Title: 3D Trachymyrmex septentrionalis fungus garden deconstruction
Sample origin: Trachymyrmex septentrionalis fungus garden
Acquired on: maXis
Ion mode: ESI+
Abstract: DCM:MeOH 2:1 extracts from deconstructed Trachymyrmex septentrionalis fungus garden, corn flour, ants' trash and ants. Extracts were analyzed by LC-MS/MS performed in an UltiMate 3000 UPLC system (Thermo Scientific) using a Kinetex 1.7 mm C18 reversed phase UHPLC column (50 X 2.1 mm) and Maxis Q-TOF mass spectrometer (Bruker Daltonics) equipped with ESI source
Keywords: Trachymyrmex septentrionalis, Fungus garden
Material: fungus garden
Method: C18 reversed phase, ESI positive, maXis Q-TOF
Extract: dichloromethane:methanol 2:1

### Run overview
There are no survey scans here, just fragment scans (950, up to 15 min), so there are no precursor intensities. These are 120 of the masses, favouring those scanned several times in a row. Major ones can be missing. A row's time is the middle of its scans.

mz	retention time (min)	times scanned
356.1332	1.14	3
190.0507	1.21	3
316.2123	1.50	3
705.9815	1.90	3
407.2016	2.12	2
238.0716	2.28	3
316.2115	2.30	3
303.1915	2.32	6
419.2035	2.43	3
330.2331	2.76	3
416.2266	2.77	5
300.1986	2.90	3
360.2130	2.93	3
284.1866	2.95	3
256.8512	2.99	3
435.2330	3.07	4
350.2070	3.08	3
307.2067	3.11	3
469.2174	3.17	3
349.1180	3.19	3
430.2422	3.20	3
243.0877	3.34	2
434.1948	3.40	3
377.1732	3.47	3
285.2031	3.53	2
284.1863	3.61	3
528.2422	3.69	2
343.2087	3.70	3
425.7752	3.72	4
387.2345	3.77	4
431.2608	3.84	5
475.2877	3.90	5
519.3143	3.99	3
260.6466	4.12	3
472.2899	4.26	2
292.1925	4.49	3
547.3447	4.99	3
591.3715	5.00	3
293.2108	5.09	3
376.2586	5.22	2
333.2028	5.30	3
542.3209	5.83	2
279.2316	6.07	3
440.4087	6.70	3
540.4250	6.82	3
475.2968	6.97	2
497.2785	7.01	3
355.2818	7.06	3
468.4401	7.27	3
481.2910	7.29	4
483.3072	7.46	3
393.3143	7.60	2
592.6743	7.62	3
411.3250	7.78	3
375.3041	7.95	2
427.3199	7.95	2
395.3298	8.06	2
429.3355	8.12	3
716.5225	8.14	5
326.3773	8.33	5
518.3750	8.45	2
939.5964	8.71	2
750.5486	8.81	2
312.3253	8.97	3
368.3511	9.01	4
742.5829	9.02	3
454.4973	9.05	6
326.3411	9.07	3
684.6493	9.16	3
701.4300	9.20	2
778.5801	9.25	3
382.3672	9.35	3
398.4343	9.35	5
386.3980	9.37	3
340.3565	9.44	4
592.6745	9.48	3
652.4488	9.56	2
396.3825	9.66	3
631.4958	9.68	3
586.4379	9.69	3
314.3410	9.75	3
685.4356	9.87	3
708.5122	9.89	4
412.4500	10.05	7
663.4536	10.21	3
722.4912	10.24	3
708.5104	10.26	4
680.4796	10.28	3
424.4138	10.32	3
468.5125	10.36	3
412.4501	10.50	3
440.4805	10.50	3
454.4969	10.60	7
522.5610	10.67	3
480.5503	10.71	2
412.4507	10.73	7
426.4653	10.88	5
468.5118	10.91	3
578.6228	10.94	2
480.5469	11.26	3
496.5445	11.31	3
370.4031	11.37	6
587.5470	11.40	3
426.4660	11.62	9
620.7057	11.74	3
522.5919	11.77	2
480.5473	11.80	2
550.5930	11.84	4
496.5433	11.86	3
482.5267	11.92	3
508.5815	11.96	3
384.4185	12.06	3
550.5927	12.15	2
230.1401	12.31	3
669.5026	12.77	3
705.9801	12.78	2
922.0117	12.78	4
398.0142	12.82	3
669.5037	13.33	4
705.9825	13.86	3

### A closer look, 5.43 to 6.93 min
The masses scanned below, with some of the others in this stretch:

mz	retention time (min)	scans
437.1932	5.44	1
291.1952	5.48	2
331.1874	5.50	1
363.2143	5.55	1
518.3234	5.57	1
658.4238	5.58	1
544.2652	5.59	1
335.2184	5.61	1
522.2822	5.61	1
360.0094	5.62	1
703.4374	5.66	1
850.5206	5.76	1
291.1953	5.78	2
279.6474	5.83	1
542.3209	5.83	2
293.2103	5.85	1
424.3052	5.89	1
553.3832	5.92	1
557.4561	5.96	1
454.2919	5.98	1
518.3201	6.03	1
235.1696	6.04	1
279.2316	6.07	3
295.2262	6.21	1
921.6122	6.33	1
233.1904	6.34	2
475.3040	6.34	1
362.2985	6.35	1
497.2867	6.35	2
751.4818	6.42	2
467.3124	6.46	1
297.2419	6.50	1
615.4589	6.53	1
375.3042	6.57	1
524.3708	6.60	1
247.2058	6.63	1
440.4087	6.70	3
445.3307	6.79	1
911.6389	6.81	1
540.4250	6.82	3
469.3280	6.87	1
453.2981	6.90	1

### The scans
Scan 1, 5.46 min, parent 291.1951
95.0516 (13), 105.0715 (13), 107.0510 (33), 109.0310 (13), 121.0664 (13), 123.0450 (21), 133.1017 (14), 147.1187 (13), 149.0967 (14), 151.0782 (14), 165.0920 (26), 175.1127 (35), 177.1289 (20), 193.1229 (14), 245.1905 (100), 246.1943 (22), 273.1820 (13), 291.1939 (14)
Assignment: The ion is C18H27O3+. Confidence 0.99.
Peak assignments: 123.0450: C7H7O2+; 133.1017: C10H13+; 149.0967: C10H13O+; 165.0920: C10H13O2+; 175.1127: C12H15O+; 177.1289: C12H17O+; 193.1229: C12H17O2+ (loss of C6H10O); 245.1905: C17H25O+ (loss of CH2O2); 291.1939: C18H27O3+ precursor

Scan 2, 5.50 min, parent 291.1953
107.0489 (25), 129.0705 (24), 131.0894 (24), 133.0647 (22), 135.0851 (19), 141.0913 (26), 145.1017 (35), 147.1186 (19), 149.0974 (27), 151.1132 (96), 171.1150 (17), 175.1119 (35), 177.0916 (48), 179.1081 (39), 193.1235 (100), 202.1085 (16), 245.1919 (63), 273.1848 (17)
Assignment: The ion is C18H27O3+. Confidence 1.00.
Peak assignments: 107.0489: C7H7O+; 129.0705: C10H9+; 133.0647: C9H9O+; 141.0913: C8H13O2+; 145.1017: C11H13+; 149.0974: C10H13O+; 151.1132: C10H15O+; 175.1119: C12H15O+; 177.0916: C11H13O2+; 179.1081: C11H15O2+; 193.1235: C12H17O2+ (loss of C6H10O); 245.1919: C17H25O+ (loss of CH2O2); 273.1848: C18H25O2+ (loss of H2O)

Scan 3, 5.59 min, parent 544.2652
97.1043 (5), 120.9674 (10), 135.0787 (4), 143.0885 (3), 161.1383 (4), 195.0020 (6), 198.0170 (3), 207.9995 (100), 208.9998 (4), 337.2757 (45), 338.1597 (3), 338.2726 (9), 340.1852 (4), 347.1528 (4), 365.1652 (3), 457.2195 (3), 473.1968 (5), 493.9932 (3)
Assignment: Probably LPS 18:2, C24H44NO9P, as [M+Na]+. Confidence 0.72.
Peak assignments: 207.9995: C3H8NNaO6P+; 208.9998: C9H6O4P+; 337.2757: C21H37O3+

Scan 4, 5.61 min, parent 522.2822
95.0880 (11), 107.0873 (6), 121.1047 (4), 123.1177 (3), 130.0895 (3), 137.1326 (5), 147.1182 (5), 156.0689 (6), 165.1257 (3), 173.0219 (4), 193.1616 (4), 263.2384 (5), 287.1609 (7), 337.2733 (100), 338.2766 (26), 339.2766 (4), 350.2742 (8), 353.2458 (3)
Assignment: Appears at about the same time as scan 3, and together they fit one molecule, C24H44NO9P, as [M+Na]+ there and [M+H]+ here. That would make the ion C24H45NO9P+.
Peak assignments: 137.1326: C10H17+; 147.1182: C11H15+; 173.0219: C3H10O6P+; 263.2384: C18H31O+; 287.1609: C11H28O6P+; 337.2733: C21H37O3+

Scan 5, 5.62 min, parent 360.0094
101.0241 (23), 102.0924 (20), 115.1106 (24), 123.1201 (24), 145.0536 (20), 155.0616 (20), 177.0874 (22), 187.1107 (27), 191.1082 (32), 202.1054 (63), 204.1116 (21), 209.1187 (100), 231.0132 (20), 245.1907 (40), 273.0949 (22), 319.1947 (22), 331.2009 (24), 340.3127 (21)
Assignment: Fragments with one fitting formula: 102.0924 C5H12NO+, 101.0241 C4H5O3+.

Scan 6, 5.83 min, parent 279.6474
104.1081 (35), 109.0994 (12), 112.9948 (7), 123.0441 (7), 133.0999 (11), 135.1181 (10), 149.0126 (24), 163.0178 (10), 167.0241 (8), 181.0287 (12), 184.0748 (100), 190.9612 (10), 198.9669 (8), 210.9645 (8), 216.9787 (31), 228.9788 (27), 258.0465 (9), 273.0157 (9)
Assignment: Unassigned.

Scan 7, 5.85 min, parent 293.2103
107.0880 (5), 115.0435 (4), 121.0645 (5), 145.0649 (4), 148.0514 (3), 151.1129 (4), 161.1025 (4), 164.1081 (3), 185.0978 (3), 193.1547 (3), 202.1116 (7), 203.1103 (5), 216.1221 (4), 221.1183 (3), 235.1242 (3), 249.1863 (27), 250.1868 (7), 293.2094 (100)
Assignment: Fragments with one fitting formula: 151.1129 C10H15O+. Tentative formulas, best first: C18H29O3+, score 0.45.

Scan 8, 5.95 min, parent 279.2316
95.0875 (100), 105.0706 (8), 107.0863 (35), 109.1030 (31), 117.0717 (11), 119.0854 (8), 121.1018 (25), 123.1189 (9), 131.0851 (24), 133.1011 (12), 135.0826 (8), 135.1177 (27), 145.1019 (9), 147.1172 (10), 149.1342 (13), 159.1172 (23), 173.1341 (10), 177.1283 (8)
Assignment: The ion is C18H31O2+. A better scan would help confirm this. Some main peaks are unassigned, so the spectrum may be mixed.

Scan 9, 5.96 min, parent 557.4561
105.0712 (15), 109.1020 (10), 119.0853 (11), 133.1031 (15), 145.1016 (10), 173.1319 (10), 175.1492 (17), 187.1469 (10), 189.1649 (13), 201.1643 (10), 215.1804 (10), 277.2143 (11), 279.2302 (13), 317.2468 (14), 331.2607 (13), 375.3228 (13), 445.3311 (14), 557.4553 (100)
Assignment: Best ion formula, uncertain: C36H61O4+. Confidence 0.60.
Peak assignments: 105.0712: C8H9+; 109.1020: C8H13+; 119.0853: C9H11+; 145.1016: C11H13+; 175.1492: C13H19+; 189.1649: C14H21+; 201.1643: C15H21+; 215.1804: C16H23+; 317.2468: C21H33O2+; 445.3311: C28H45O4+; 557.4553: C36H61O4+ precursor

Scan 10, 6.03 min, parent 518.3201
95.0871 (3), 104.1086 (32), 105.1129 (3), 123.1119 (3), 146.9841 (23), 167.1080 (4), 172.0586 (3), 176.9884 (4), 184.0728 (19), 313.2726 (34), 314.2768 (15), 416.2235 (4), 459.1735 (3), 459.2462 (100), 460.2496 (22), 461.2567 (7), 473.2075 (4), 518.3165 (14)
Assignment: The ion is C24H50NNaO7P+. A better scan would help confirm this.

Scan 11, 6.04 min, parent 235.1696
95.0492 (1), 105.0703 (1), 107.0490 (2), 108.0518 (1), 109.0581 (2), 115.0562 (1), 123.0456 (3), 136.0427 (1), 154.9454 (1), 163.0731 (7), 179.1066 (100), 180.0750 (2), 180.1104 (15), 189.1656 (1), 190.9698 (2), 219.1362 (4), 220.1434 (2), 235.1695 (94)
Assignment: [M+H]+ of C15H22O2; best candidate, uncertain: 3,5-Ditert-butyl-4-hydroxybenzaldehyde, CC(C)(C)c1cc(C=O)cc(C(C)(C)C)c1O. A better scan would help confirm this. Confidence 0.68.
Chance of each structure for C15H22O2 [M+H]+: 3,5-Ditert-butyl-4-hydroxybenzaldehyde, CC(C)(C)c1cc(C=O)cc(C(C)(C)C)c1O: 0.68; 3,5-Di-tert-butylsalicylaldehyde, CC(C)(C)c1cc(C=O)c(O)c(C(C)(C)C)c1: 0.14; 3,5-Di-tert-butylbenzoic acid, CC(C)(C)c1cc(C(=O)O)cc(C(C)(C)C)c1: 0.04; not listed: 0.14
Peak assignments: 179.1066: C11H15O2+ (loss of C4H8); 235.1695: C15H23O2+ precursor

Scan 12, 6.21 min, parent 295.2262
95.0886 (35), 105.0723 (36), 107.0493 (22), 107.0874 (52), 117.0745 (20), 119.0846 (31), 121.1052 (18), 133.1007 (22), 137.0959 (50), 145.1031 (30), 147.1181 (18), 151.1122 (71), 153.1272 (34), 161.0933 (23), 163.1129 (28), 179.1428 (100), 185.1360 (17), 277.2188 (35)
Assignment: Likely formula C18H30O3 ([M+H]+, ion C18H31O3+).

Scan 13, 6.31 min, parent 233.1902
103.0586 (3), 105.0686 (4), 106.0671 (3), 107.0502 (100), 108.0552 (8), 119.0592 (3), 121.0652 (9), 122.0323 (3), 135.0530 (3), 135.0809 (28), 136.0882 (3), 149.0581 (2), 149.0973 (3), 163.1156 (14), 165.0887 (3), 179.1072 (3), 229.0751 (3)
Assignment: Best ion formula, uncertain: C16H25O+. This spectrum alone may not be enough to confirm it. Confidence 0.77.
Peak assignments: 107.0502: C7H7O+; 121.0652: C8H9O+; 135.0809: C9H11O+ (loss of C7H14)

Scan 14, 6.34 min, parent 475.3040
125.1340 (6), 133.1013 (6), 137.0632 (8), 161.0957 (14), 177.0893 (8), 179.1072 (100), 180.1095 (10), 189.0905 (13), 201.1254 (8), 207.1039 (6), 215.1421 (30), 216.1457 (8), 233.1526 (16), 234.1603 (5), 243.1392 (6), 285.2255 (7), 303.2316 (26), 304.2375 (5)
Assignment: Best ion formula, uncertain: C28H43O6+. A better scan would help confirm this. Confidence 0.80.
Peak assignments: 125.1340: C9H17+; 133.1013: C10H13+; 161.0957: C11H13O+; 179.1072: C11H15O2+; 189.0905: C12H13O2+; 243.1392: C16H19O2+; 303.2316: C20H31O2+

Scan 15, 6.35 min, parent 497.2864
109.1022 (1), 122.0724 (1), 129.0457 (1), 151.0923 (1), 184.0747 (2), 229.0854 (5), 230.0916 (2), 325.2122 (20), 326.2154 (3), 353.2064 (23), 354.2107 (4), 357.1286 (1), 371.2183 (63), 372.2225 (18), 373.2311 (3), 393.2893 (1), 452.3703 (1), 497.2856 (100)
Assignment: Best ion formula, uncertain: C28H42NaO6+. This ion alone may not settle the call. Confidence 0.77.
Peak assignments: 371.2183: C21H32NaO4+; 497.2856: C28H42NaO6+ precursor

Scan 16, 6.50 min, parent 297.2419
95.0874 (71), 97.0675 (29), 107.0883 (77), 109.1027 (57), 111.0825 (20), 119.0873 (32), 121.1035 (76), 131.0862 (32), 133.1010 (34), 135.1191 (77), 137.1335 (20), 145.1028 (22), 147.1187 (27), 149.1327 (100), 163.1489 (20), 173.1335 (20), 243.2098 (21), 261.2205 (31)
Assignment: The ion is C18H33O3+. A better scan would help confirm this. Some main peaks are unassigned, so the spectrum may be mixed.

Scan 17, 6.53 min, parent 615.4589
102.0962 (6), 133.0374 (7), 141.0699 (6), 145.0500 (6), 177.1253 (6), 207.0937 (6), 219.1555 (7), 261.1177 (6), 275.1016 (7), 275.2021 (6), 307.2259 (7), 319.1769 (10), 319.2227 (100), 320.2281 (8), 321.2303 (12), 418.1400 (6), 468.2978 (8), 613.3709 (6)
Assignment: Best ion formula, uncertain: C36H64NaO6+. A better scan would help confirm this.

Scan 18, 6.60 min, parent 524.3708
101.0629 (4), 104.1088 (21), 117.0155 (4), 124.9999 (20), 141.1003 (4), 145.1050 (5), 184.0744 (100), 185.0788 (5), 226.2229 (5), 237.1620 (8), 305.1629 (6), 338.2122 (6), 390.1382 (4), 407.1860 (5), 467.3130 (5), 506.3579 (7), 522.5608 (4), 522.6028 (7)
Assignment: Lipid: LPC 18:0 (C26H54NO7P, [M+H]+). The spectrum gives chain length, not branching or attachment site.
Peak assignments: 124.9999: C2H6O4P+; 184.0744: C5H15NO4P+; 237.1620: C11H26O3P+; 338.2122: C15H33NO5P+; 467.3130: C23H48O7P+ (loss of C3H7N)

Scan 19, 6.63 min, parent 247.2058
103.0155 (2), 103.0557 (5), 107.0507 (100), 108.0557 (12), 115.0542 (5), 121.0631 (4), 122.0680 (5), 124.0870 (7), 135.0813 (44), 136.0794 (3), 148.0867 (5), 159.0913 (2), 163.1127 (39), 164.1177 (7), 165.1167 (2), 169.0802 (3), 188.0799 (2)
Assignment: Fragments with one fitting formula: 135.0813 C9H11O+.

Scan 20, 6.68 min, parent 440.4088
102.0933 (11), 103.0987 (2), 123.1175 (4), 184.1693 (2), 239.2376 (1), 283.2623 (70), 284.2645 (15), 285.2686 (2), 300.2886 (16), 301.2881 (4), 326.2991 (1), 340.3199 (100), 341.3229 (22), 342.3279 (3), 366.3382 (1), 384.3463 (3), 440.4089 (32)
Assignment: Likely formula C27H53NO3 ([M+H]+, ion C27H54NO3+). Confidence 0.93.
Chance of each structure for C27H53NO3 [M+H]+: CCCCCCCCCCCCCCCC(=O)OCCN1C(C)(C)CC(O)CC1(C)C (in silico): 0.20; not listed: 0.80
Peak assignments: 283.2623: C18H35O2+; 340.3199: C21H42NO2+; 440.4089: C27H54NO3+ precursor

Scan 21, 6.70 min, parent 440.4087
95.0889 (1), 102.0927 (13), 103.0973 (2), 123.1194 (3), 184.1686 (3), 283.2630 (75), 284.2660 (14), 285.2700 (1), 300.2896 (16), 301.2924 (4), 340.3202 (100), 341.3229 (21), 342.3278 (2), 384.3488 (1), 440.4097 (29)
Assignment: Likely formula C27H53NO3 ([M+H]+, ion C27H54NO3+). Confidence 0.94.
Chance of each structure for C27H53NO3 [M+H]+: CCCCCCCCCCCCCCCC(=O)OCCN1C(C)(C)CC(O)CC1(C)C (in silico): 0.20; not listed: 0.80
Peak assignments: 102.0927: C5H12NO+; 283.2630: C18H35O2+; 300.2896: C18H38NO2+; 340.3202: C21H42NO2+; 440.4097: C27H54NO3+ precursor

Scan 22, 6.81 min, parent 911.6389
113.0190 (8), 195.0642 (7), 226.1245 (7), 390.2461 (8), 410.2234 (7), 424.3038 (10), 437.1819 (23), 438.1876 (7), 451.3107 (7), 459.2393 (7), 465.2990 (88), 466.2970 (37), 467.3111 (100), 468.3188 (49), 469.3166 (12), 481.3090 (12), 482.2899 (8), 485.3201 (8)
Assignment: Best ion formula, uncertain: C56H88NaO8+.

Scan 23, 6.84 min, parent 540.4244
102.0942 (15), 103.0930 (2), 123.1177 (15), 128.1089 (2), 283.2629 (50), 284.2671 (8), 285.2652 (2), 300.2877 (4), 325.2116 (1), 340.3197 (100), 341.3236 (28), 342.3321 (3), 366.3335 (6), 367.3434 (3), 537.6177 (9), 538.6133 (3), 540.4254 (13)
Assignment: Best ion formula, uncertain: C31H58NO6+. A better scan would help confirm this.

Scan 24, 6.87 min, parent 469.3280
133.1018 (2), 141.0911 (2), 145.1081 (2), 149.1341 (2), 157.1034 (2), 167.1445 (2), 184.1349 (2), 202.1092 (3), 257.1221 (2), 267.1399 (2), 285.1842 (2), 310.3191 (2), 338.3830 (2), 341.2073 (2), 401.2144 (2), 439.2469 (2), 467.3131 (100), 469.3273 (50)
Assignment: Best ion formula, uncertain: C28H46NaO4+.

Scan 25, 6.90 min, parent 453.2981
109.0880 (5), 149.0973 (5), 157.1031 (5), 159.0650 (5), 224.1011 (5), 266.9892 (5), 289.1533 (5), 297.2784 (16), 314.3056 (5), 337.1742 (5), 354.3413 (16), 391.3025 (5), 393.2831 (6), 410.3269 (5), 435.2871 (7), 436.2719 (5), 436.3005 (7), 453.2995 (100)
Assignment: The ion is C27H42NaO4+. This ion alone may not settle the call.

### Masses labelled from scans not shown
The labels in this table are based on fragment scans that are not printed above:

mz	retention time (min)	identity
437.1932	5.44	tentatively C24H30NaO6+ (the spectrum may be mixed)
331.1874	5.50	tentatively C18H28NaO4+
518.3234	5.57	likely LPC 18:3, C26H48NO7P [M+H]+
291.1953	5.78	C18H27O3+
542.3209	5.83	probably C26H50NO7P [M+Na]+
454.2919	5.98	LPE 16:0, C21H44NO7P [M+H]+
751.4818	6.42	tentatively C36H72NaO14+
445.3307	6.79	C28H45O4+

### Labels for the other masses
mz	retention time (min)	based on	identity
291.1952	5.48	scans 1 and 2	C18H27O3+
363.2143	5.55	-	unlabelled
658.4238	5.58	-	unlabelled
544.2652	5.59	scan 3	likely LPS 18:2, C24H44NO9P [M+Na]+
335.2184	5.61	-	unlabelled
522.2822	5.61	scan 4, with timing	probably [M+H]+ of the molecule that gives 544.2652 (likely LPS 18:2)
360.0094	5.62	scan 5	unlabelled
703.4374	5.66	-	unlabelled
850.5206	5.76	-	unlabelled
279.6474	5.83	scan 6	unlabelled
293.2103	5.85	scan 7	unlabelled
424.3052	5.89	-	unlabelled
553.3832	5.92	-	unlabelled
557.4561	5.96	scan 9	tentatively C36H61O4+
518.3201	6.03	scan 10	probably C24H50NNaO7P+
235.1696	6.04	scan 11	tentatively 3,5-Ditert-butyl-4-hydroxybenzaldehyde, C15H22O2 [M+H]+, usually a lab contaminant
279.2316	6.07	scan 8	probably C18H31O2+ (the spectrum may be mixed)
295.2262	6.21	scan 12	probably C18H30O3 [M+H]+
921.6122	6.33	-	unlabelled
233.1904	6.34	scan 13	tentatively C16H25O+
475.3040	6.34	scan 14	tentatively C28H43O6+
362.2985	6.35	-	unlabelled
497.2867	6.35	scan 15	tentatively C28H42NaO6+
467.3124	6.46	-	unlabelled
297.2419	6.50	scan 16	probably C18H33O3+ (the spectrum may be mixed)
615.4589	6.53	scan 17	tentatively C36H64NaO6+
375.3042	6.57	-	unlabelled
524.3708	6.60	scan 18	LPC 18:0, C26H54NO7P [M+H]+
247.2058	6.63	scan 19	unlabelled
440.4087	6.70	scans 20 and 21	probably C27H53NO3 [M+H]+
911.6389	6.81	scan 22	tentatively C56H88NaO8+
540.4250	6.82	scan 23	tentatively C31H58NO6+
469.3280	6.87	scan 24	tentatively C28H46NaO4+
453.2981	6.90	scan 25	probably C27H42NaO4+

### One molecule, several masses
- At 5.59 min, 2 masses probably come from one molecule, likely LPS 18:2 (C24H44NO9P): 544.2652 [M+Na]+ and 522.2822 [M+H]+.